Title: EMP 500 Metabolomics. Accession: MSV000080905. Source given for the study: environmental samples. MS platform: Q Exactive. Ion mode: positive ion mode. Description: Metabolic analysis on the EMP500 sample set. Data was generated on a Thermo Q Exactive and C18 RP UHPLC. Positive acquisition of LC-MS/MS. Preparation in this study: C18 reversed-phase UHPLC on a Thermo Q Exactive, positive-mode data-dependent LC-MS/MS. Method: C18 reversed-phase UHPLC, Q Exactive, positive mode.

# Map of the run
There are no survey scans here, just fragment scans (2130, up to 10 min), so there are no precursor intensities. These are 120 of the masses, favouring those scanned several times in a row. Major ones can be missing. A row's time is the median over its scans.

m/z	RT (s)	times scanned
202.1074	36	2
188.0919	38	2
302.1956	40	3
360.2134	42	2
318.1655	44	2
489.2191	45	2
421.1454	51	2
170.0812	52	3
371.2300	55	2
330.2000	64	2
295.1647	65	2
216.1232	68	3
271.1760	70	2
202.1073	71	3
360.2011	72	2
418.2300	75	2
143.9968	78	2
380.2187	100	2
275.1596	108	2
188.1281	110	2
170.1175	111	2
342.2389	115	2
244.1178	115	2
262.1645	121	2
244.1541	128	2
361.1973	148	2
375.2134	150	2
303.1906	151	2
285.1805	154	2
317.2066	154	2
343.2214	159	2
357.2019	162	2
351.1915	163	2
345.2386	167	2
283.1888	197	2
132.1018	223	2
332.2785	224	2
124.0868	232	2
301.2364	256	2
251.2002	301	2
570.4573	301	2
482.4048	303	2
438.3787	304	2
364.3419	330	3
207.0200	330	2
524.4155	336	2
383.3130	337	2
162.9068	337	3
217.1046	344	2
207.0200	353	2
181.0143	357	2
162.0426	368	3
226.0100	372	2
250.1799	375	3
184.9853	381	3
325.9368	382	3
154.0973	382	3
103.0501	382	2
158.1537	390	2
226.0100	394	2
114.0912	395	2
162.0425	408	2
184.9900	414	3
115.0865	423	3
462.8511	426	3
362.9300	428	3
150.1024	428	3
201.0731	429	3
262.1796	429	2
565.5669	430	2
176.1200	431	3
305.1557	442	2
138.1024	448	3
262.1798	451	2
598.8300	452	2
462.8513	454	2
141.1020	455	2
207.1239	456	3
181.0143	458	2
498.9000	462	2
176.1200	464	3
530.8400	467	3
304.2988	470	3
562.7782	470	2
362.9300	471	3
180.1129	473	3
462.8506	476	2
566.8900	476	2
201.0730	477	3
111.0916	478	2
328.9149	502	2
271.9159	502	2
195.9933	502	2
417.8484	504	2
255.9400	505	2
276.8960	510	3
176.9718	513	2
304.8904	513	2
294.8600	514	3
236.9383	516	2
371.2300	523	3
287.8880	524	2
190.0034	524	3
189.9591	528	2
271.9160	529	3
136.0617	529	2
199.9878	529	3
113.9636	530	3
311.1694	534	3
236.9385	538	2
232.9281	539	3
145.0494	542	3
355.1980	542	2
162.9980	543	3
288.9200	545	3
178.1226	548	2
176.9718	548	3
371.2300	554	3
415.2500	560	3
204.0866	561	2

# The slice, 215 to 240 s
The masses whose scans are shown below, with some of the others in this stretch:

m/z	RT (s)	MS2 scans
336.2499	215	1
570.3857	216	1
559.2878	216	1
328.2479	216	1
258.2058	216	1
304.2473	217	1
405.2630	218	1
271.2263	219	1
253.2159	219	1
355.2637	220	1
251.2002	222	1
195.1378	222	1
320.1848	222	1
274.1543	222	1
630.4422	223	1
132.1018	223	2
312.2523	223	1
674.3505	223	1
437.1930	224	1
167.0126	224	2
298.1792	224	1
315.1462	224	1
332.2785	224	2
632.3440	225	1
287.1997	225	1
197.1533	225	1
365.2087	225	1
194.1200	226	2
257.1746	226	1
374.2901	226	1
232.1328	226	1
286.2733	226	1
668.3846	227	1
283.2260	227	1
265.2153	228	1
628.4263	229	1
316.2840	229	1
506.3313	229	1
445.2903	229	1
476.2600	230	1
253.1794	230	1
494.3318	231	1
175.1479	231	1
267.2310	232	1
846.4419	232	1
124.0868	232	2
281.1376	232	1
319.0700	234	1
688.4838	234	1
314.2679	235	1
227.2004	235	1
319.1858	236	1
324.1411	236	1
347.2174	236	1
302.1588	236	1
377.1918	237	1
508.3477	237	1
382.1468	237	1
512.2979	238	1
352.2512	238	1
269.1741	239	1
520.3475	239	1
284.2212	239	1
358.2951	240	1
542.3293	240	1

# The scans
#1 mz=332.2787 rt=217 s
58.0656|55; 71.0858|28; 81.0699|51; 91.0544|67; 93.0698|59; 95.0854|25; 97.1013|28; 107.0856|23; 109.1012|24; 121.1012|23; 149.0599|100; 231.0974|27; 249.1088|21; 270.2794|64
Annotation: Best ion formula, uncertain: C18H38NO4+.
Peak formulas, by exact mass:
  m/z 58.0656 C3H8N+
  m/z 71.0858 C5H11+
  m/z 81.0699 C6H9+
  m/z 91.0544 C7H7+
  m/z 93.0698 C7H9+
  m/z 95.0854 C7H11+
  m/z 97.1013 C7H13+
  m/z 107.0856 C8H11+
  m/z 109.1012 C8H13+
  m/z 121.1012 C9H13+
  m/z 270.2794 C17H36NO+ (loss of CH2O3)

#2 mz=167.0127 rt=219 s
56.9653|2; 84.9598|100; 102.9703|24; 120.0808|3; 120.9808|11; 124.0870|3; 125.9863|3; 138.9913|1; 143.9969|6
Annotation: Likely inorganic or metal-containing ion.

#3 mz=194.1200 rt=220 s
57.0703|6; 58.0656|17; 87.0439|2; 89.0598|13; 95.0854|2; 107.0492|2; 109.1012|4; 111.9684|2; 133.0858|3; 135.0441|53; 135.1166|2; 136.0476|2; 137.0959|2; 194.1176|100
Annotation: Likely formula C11H15NO2 ([M+H]+, ion C11H16NO2+).
Peak formulas, by exact mass:
  m/z 57.0703 C4H9+
  m/z 58.0656 C3H8N+
  m/z 107.0492 C7H7O+ (loss of C4H9NO)
  m/z 109.1012 C8H13+ (loss of C3H3NO2)
  m/z 135.0441 C8H7O2+ (loss of C3H9N)
  m/z 135.1166 C10H15+ (loss of CHNO2)
  m/z 194.1176 C11H16NO2+ (precursor)
Chance of each structure for C11H15NO2 [M+H]+:
  Butyl 4-aminobenzoate, CCCCOC(=O)c1ccc(N)cc1: 20%
  pentyl pyridine-4-carboxylate, CCCCCOC(=O)c1ccncc1: 4%
  other: 76%

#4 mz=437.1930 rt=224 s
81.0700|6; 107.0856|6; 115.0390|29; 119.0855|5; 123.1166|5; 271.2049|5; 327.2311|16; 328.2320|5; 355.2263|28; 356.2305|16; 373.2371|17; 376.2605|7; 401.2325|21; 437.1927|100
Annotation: Best ion formula, uncertain: C24H30NaO6+. This scan alone may not settle the call.

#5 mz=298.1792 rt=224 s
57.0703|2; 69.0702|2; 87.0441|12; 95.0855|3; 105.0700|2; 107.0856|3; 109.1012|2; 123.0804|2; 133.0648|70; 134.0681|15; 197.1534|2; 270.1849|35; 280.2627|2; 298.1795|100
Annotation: Best ion formula, uncertain: C19H24NO2+. Another ion of the same compound would help confirm this.
Peak formulas, by exact mass:
  m/z 87.0441 C4H7O2+
  m/z 95.0855 C7H11+
  m/z 133.0648 C9H9O+
  m/z 270.1849 C18H24NO+ (loss of CO)
  m/z 298.1795 C19H24NO2+ (precursor)

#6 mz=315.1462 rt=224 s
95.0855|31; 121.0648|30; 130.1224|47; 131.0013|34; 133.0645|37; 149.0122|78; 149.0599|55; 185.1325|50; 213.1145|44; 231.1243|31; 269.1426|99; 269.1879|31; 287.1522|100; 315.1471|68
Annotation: Neutral losses: CO to 287.1522. By mass alone: 95.0855 C7H11+. Formula: undetermined. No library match.

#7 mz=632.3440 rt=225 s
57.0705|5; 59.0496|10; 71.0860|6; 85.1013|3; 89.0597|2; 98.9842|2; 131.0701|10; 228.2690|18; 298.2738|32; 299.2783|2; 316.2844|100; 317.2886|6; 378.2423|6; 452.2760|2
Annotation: By mass alone: 71.0860 C5H11+, 59.0496 C3H7O+, 57.0705 C4H9+. Candidate ion formulas, none certain: C29H55NNaO10S+, score 0.17. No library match.

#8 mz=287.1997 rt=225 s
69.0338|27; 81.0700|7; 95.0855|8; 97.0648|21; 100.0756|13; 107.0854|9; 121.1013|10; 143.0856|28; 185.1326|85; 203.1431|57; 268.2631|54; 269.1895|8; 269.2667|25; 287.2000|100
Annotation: Best ion formula, uncertain: C19H27O2+.
Peak formulas, by exact mass:
  m/z 69.0338 C4H5O+
  m/z 81.0700 C6H9+
  m/z 95.0855 C7H11+
  m/z 97.0648 C6H9O+
  m/z 107.0854 C8H11+
  m/z 121.1013 C9H13+
  m/z 143.0856 C11H11+
  m/z 185.1326 C14H17+
  m/z 203.1431 C14H19O+ (loss of C5H8O)
  m/z 269.1895 C19H25O+ (loss of H2O)
  m/z 287.2000 C19H27O2+ (precursor)

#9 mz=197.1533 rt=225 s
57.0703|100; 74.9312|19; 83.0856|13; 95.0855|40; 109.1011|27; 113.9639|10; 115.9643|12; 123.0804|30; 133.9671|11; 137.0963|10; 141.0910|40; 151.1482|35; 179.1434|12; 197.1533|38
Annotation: Likely formula C12H20O2 ([M+H]+, ion C12H21O2+).
Peak formulas, by exact mass:
  m/z 57.0703 C4H9+
  m/z 83.0856 C6H11+
  m/z 95.0855 C7H11+
  m/z 109.1011 C8H13+ (loss of C4H8O2)
  m/z 123.0804 C8H11O+ (loss of C4H10O)
  m/z 137.0963 C9H13O+ (loss of C3H8O)
  m/z 141.0910 C8H13O2+ (loss of C4H8)
  m/z 151.1482 C11H19+ (loss of CH2O2)
  m/z 179.1434 C12H19O+ (loss of H2O)
  m/z 197.1533 C12H21O2+ (precursor)
Chance of each structure for C12H20O2 [M+H]+:
  3,4,5-Trimethyl-5-pentyl-5H-furan-2-one, CCCCCC1(C)OC(=O)C(C)=C1C: 4%
  5-(2,2-dimethylpropyl)-2,2,4-trimethylfuran-3-one, CC1=C(CC(C)(C)C)OC(C)(C)C1=O: 4%
  2,4-ditert-butyl-2H-furan-5-one, CC(C)(C)C1=CC(C(C)(C)C)OC1=O: 3%
  2,3-ditert-butyl-2H-furan-5-one, CC(C)(C)C1=CC(=O)OC1C(C)(C)C: 3%
  other: 86%

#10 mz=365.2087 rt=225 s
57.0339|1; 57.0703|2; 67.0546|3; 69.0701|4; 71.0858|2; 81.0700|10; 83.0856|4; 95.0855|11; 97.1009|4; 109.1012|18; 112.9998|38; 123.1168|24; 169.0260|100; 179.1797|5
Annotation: Candidate ion formulas, none certain: C17H34O6P+, score 0.68; C22H30NaO3+, score 0.22. The first would be C17H33O6P as [M+H]+. Under C17H34O6P+: fragment formulas: 179.1797 C13H23+, 169.0260 C4H10O5P+, 123.1168 C9H15+, 112.9998 CH6O4P+, 109.1012 C8H13+, 95.0855 C7H11+, 83.0856 C6H11+, 81.0700 C6H9+. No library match.

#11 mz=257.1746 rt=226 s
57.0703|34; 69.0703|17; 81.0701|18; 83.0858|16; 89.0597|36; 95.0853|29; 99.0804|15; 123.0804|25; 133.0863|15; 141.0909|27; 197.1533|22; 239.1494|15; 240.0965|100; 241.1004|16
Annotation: Best ion formula, uncertain: C14H25O4+.
Peak formulas, by exact mass:
  m/z 57.0703 C4H9+
  m/z 69.0703 C5H9+
  m/z 81.0701 C6H9+
  m/z 83.0858 C6H11+
  m/z 95.0853 C7H11+
  m/z 99.0804 C6H11O+
  m/z 123.0804 C8H11O+
  m/z 141.0909 C8H13O2+
  m/z 197.1533 C12H21O2+ (loss of C2H4O2)

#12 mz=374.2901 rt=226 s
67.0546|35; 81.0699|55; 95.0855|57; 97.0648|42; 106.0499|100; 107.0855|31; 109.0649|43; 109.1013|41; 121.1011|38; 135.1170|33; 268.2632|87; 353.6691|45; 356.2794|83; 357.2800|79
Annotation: Likely formula C20H39NO5 ([M+H]+, ion C20H40NO5+).
Peak formulas, by exact mass:
  m/z 67.0546 C5H7+
  m/z 81.0699 C6H9+
  m/z 95.0855 C7H11+
  m/z 97.0648 C6H9O+
  m/z 106.0499 C3H8NO3+
  m/z 107.0855 C8H11+
  m/z 109.0649 C7H9O+
  m/z 109.1013 C8H13+
  m/z 121.1011 C9H13+
  m/z 135.1170 C10H15+
  m/z 268.2632 C17H34NO+
  m/z 356.2794 C20H38NO4+ (loss of H2O)

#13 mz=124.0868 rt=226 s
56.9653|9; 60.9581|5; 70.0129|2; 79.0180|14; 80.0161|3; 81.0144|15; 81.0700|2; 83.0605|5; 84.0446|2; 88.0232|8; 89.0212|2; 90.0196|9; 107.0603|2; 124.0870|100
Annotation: Best ion formula, uncertain: C6H10N3+.

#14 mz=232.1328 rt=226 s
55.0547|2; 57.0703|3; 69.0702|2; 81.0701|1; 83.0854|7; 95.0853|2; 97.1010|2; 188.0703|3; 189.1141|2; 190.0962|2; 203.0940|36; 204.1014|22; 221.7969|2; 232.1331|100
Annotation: Likely formula C14H17NO2 ([M+H]+, ion C14H18NO2+).
Peak formulas, by exact mass:
  m/z 55.0547 C4H7+
  m/z 57.0703 C4H9+
  m/z 69.0702 C5H9+
  m/z 81.0701 C6H9+
  m/z 83.0854 C6H11+
  m/z 95.0853 C7H11+
  m/z 97.1010 C7H13+
  m/z 188.0703 C11H10NO2+ (loss of C3H8)
  m/z 203.0940 C12H13NO2+•
  m/z 204.1014 C12H14NO2+ (loss of C2H4)
  m/z 232.1331 C14H18NO2+ (precursor)
Chance of each structure:
  7-Diethylamino-4-methylcoumarin, CCN(CC)c1ccc2c(C)cc(=O)oc2c1 as [M+H]+: 29%
  CCCN1CCOC2c3cc(O)ccc3OCC21 as [M+H-H2O]+: 5%
  other: 66%

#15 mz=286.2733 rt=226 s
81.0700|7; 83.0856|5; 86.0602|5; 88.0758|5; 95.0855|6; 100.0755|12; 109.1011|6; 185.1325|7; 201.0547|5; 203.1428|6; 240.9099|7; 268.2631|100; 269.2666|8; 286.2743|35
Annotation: Composition C17H36NO2+; not identified further.
Peak formulas, by exact mass:
  m/z 81.0700 C6H9+
  m/z 83.0856 C6H11+
  m/z 86.0602 C4H8NO+
  m/z 88.0758 C4H10NO+
  m/z 95.0855 C7H11+
  m/z 100.0755 C5H10NO+
  m/z 109.1011 C8H13+
  m/z 268.2631 C17H34NO+ (loss of H2O)
  m/z 286.2743 C17H36NO2+ (precursor)

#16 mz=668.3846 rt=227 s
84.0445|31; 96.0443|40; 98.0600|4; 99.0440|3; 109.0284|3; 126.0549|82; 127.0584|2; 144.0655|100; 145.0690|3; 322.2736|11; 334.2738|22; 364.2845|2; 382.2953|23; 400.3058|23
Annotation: Best ion formula, uncertain: C31H58NO14+.
Peak formulas, by exact mass:
  m/z 84.0445 C4H6NO+
  m/z 96.0443 C5H6NO+
  m/z 126.0549 C6H8NO2+
  m/z 144.0655 C6H10NO3+
  m/z 322.2736 C20H36NO2+
  m/z 334.2738 C21H36NO2+
  m/z 382.2953 C22H40NO4+
  m/z 400.3058 C22H42NO5+

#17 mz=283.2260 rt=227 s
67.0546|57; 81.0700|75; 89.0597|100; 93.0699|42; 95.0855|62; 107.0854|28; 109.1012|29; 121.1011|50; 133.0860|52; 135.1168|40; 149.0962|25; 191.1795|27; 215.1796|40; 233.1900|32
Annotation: Composition C17H31O3+; not identified further.
Peak formulas, by exact mass:
  m/z 67.0546 C5H7+
  m/z 81.0700 C6H9+
  m/z 93.0699 C7H9+
  m/z 95.0855 C7H11+
  m/z 107.0854 C8H11+
  m/z 109.1012 C8H13+
  m/z 121.1011 C9H13+
  m/z 135.1168 C10H15+
  m/z 149.0962 C10H13O+
  m/z 191.1795 C14H23+ (loss of C3H8O3)
  m/z 215.1796 C16H23+
  m/z 233.1900 C16H25O+

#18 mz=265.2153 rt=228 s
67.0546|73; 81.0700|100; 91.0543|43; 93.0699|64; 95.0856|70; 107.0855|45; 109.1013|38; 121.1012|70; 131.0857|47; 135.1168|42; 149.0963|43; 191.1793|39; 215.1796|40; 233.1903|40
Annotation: Composition C17H29O2+; not identified further. Class: Fatty Acyls.
Peak formulas, by exact mass:
  m/z 67.0546 C5H7+
  m/z 81.0700 C6H9+
  m/z 91.0543 C7H7+
  m/z 93.0699 C7H9+
  m/z 95.0856 C7H11+
  m/z 107.0855 C8H11+
  m/z 109.1013 C8H13+
  m/z 121.1012 C9H13+
  m/z 131.0857 C10H11+
  m/z 135.1168 C10H15+
  m/z 149.0963 C10H13O+
  m/z 191.1793 C14H23+ (loss of C3H6O2)
  m/z 215.1796 C16H23+
  m/z 233.1903 C16H25O+ (loss of CH4O)

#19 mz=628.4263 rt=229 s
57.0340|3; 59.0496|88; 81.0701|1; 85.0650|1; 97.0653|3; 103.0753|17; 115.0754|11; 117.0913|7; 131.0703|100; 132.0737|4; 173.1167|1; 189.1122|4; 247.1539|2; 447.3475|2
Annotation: Likely formula C30H58O12 ([M+NH4]+, ion C30H62NO12+).
Peak formulas, by exact mass:
  m/z 59.0496 C3H7O+
  m/z 103.0753 C5H11O2+
  m/z 115.0754 C6H11O2+
  m/z 117.0913 C6H13O2+
  m/z 131.0703 C6H11O3+
  m/z 189.1122 C9H17O4+

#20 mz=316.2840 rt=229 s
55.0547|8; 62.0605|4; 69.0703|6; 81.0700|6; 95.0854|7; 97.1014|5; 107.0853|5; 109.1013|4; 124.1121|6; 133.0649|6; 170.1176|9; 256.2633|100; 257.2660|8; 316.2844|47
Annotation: Composition C18H38NO3+; not identified further.
Peak formulas, by exact mass:
  m/z 55.0547 C4H7+
  m/z 62.0605 C2H8NO+
  m/z 69.0703 C5H9+
  m/z 81.0700 C6H9+
  m/z 95.0854 C7H11+
  m/z 97.1014 C7H13+
  m/z 107.0853 C8H11+
  m/z 124.1121 C8H14N+
  m/z 170.1176 C9H16NO2+
  m/z 256.2633 C16H34NO+ (loss of C2H4O2)
  m/z 316.2844 C18H38NO3+ (precursor)

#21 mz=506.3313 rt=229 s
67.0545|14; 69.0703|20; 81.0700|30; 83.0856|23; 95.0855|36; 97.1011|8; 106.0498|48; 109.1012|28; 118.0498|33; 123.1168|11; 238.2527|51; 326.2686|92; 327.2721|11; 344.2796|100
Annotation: Best ion formula, uncertain: C25H48NO9+.
Peak formulas, by exact mass:
  m/z 67.0545 C5H7+
  m/z 69.0703 C5H9+
  m/z 81.0700 C6H9+
  m/z 83.0856 C6H11+
  m/z 95.0855 C7H11+
  m/z 97.1011 C7H13+
  m/z 106.0498 C3H8NO3+
  m/z 109.1012 C8H13+
  m/z 118.0498 C4H8NO3+
  m/z 123.1168 C9H15+
  m/z 238.2527 C16H32N+
  m/z 326.2686 C19H36NO3+
  m/z 344.2796 C19H38NO4+

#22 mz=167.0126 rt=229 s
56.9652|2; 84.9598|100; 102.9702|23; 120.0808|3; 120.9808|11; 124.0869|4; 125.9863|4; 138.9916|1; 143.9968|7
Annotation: Likely inorganic or metal-containing ion.

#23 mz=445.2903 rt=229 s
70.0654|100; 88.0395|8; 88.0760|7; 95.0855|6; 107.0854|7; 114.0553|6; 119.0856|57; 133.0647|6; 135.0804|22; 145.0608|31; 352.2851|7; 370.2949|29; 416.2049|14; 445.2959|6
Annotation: Best ion formula, uncertain: C22H41N2O7+.
Peak formulas, by exact mass:
  m/z 70.0654 C4H8N+
  m/z 88.0395 C3H6NO2+
  m/z 88.0760 C4H10NO+
  m/z 95.0855 C7H11+
  m/z 107.0854 C8H11+
  m/z 114.0553 C5H8NO2+
  m/z 119.0856 C9H11+
  m/z 133.0647 C9H9O+
  m/z 135.0804 C9H11O+
  m/z 145.0608 C5H9N2O3+
  m/z 352.2851 C21H38NO3+ (loss of CH3NO4)
  m/z 370.2949 C21H40NO4+ (loss of CHNO3)
  m/z 445.2959 C22H41N2O7+ (precursor)

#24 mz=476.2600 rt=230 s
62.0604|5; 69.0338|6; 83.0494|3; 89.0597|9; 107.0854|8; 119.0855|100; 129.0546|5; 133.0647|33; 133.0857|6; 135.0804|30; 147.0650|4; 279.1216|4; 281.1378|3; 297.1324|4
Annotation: By mass alone: 119.0855 C9H11+, 107.0854 C8H11+, 89.0597 C4H9O2+, 69.0338 C4H5O+, 62.0604 C2H8NO+. Candidate ion formulas, none certain: C21H38N3O9+, score 0.17. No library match.

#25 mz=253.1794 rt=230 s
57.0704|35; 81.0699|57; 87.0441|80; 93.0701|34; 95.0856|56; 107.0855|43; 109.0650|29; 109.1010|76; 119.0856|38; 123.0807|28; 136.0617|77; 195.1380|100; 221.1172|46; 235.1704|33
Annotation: Composition C15H25O3+; not identified further.
Peak formulas, by exact mass:
  m/z 57.0704 C4H9+
  m/z 81.0699 C6H9+
  m/z 87.0441 C4H7O2+
  m/z 93.0701 C7H9+
  m/z 95.0856 C7H11+
  m/z 107.0855 C8H11+
  m/z 109.0650 C7H9O+
  m/z 109.1010 C8H13+
  m/z 119.0856 C9H11+
  m/z 123.0807 C8H11O+
  m/z 195.1380 C12H19O2+ (loss of C3H6O)
  m/z 235.1704 C15H23O2+ (loss of H2O)

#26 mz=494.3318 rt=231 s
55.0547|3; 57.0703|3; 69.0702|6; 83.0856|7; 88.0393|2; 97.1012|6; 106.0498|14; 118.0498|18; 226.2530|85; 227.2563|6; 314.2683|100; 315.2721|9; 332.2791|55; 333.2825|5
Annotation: Likely formula C24H47NO9 ([M+H]+, ion C24H48NO9+).
Peak formulas, by exact mass:
  m/z 69.0702 C5H9+
  m/z 83.0856 C6H11+
  m/z 97.1012 C7H13+
  m/z 106.0498 C3H8NO3+
  m/z 118.0498 C4H8NO3+
  m/z 226.2530 C15H32N+
  m/z 314.2683 C18H36NO3+
  m/z 332.2791 C18H38NO4+

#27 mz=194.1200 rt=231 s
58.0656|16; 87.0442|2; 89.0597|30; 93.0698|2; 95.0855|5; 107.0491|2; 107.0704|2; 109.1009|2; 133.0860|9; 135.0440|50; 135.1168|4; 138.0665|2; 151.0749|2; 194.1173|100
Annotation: Likely formula C11H15NO2 ([M+H]+, ion C11H16NO2+).
Peak formulas, by exact mass:
  m/z 58.0656 C3H8N+
  m/z 87.0442 C4H7O2+
  m/z 95.0855 C7H11+ (loss of C4H5NO2)
  m/z 107.0491 C7H7O+ (loss of C4H9NO)
  m/z 135.0440 C8H7O2+ (loss of C3H9N)
  m/z 135.1168 C10H15+ (loss of CHNO2)
  m/z 151.0749 C9H11O2+ (loss of C2H5N)
  m/z 194.1173 C11H16NO2+ (precursor)
Chance of each structure for C11H15NO2 [M+H]+:
  Butyl 4-aminobenzoate, CCCCOC(=O)c1ccc(N)cc1: 20%
  pentyl pyridine-4-carboxylate, CCCCCOC(=O)c1ccncc1: 4%
  other: 76%

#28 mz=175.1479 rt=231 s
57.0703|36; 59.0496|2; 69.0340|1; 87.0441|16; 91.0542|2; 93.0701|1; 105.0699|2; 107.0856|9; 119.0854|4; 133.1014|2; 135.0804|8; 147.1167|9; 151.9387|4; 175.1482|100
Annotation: Composition C13H19+; not identified further.
Peak formulas, by exact mass:
  m/z 57.0703 C4H9+
  m/z 91.0542 C7H7+ (loss of C6H12)
  m/z 105.0699 C8H9+ (loss of C5H10)
  m/z 107.0856 C8H11+ (loss of C5H8)
  m/z 119.0854 C9H11+ (loss of C4H8)
  m/z 133.1014 C10H13+ (loss of C3H6)
  m/z 147.1167 C11H15+ (loss of C2H4)
  m/z 175.1482 C13H19+ (precursor)

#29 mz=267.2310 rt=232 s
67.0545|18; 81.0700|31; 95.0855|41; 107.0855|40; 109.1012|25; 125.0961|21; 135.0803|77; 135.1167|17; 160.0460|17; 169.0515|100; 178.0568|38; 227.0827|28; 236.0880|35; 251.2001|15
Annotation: Best ion formula, uncertain: C17H31O2+. This scan alone may not settle the call.
Peak formulas, by exact mass:
  m/z 67.0545 C5H7+
  m/z 81.0700 C6H9+
  m/z 95.0855 C7H11+
  m/z 107.0855 C8H11+
  m/z 109.1012 C8H13+
  m/z 125.0961 C8H13O+
  m/z 135.0803 C9H11O+
  m/z 135.1167 C10H15+
  m/z 251.2001 C16H27O2+ (loss of CH4)

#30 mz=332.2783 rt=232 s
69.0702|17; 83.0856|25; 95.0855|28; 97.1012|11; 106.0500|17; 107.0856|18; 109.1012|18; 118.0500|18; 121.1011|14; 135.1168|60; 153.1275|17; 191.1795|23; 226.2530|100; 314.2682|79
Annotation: Best ion formula, uncertain: C18H38NO4+.
Peak formulas, by exact mass:
  m/z 69.0702 C5H9+
  m/z 83.0856 C6H11+
  m/z 95.0855 C7H11+
  m/z 97.1012 C7H13+
  m/z 106.0500 C3H8NO3+
  m/z 107.0856 C8H11+
  m/z 109.1012 C8H13+
  m/z 118.0500 C4H8NO3+
  m/z 121.1011 C9H13+
  m/z 135.1168 C10H15+
  m/z 153.1275 C10H17O+
  m/z 226.2530 C15H32N+
  m/z 314.2682 C18H36NO3+ (loss of H2O)

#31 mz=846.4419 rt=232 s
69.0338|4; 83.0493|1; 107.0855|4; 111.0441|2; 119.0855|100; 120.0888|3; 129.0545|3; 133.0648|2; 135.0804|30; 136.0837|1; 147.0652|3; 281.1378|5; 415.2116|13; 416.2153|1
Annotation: Best ion formula, uncertain: C48H64NO12+. Another ion of the same compound would help confirm this.
Peak formulas, by exact mass:
  m/z 107.0855 C8H11+
  m/z 119.0855 C9H11+
  m/z 135.0804 C9H11O+
  m/z 281.1378 C15H21O5+
  m/z 415.2116 C24H31O6+

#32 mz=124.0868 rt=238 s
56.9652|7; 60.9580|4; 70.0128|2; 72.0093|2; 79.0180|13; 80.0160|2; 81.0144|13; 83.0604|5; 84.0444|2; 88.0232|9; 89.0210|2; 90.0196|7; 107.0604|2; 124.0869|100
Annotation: Composition C6H10N3+; not identified further.

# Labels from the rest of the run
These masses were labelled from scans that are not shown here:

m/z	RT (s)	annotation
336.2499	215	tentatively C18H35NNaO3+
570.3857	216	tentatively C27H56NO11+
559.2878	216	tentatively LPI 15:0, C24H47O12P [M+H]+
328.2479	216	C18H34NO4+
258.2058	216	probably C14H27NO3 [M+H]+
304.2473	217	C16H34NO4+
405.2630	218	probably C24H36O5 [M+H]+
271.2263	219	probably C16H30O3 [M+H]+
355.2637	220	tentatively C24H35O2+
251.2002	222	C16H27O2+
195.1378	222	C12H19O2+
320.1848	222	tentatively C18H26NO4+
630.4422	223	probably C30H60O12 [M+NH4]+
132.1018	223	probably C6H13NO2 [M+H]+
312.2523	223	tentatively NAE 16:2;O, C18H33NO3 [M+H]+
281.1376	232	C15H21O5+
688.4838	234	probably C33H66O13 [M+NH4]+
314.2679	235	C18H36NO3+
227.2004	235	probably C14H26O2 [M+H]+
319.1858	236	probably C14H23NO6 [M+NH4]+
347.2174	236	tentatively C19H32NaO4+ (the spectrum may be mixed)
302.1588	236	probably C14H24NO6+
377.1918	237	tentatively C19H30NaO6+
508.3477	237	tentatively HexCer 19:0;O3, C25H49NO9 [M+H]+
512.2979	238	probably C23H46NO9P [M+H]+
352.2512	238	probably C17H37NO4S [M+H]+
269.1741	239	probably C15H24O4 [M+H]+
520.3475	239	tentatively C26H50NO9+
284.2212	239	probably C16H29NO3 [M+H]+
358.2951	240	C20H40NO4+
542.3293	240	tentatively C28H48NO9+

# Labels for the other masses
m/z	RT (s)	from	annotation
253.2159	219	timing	probably [M+H-H2O]+ of the molecule that gives 271.2263 (C16H30O3)
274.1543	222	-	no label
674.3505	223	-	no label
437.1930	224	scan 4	tentatively C24H30NaO6+
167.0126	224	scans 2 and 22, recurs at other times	probably an inorganic or metal-containing ion (perhaps background, or a peak's tail)
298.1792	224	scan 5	tentatively C19H24NO2+
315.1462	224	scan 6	no label
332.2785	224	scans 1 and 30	tentatively C18H38NO4+
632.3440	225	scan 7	no label
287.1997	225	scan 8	tentatively C19H27O2+
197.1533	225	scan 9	probably C12H20O2 [M+H]+
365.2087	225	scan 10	no label
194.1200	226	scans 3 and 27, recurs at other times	probably C11H15NO2 [M+H]+ (perhaps background, or a peak's tail)
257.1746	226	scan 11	tentatively C14H25O4+
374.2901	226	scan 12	probably C20H39NO5 [M+H]+
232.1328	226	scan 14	probably C14H17NO2 [M+H]+
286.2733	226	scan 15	C17H36NO2+
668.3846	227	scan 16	tentatively C31H58NO14+
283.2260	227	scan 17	C17H31O3+
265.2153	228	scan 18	C17H29O2+
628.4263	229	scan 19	probably C30H58O12 [M+NH4]+
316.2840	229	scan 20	C18H38NO3+
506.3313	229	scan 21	tentatively C25H48NO9+
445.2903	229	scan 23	tentatively C22H41N2O7+
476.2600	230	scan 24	no label
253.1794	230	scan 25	C15H25O3+
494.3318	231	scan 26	probably C24H47NO9 [M+H]+
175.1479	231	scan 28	C13H19+
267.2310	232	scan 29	tentatively C17H31O2+
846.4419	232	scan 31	tentatively C48H64NO12+
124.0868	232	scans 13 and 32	tentatively C6H10N3+
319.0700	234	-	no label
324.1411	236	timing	probably [M+Na]+ of the molecule that gives 319.1858 (C14H23NO6)
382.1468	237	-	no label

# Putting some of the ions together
- At 219 s, 2 masses probably come from one molecule, C16H30O3: 271.2263 [M+H]+ and 253.2159 [M+H-H2O]+.
- At 236 s, 2 masses probably come from one molecule, C14H23NO6: 319.1858 [M+NH4]+ and 324.1411 [M+Na]+.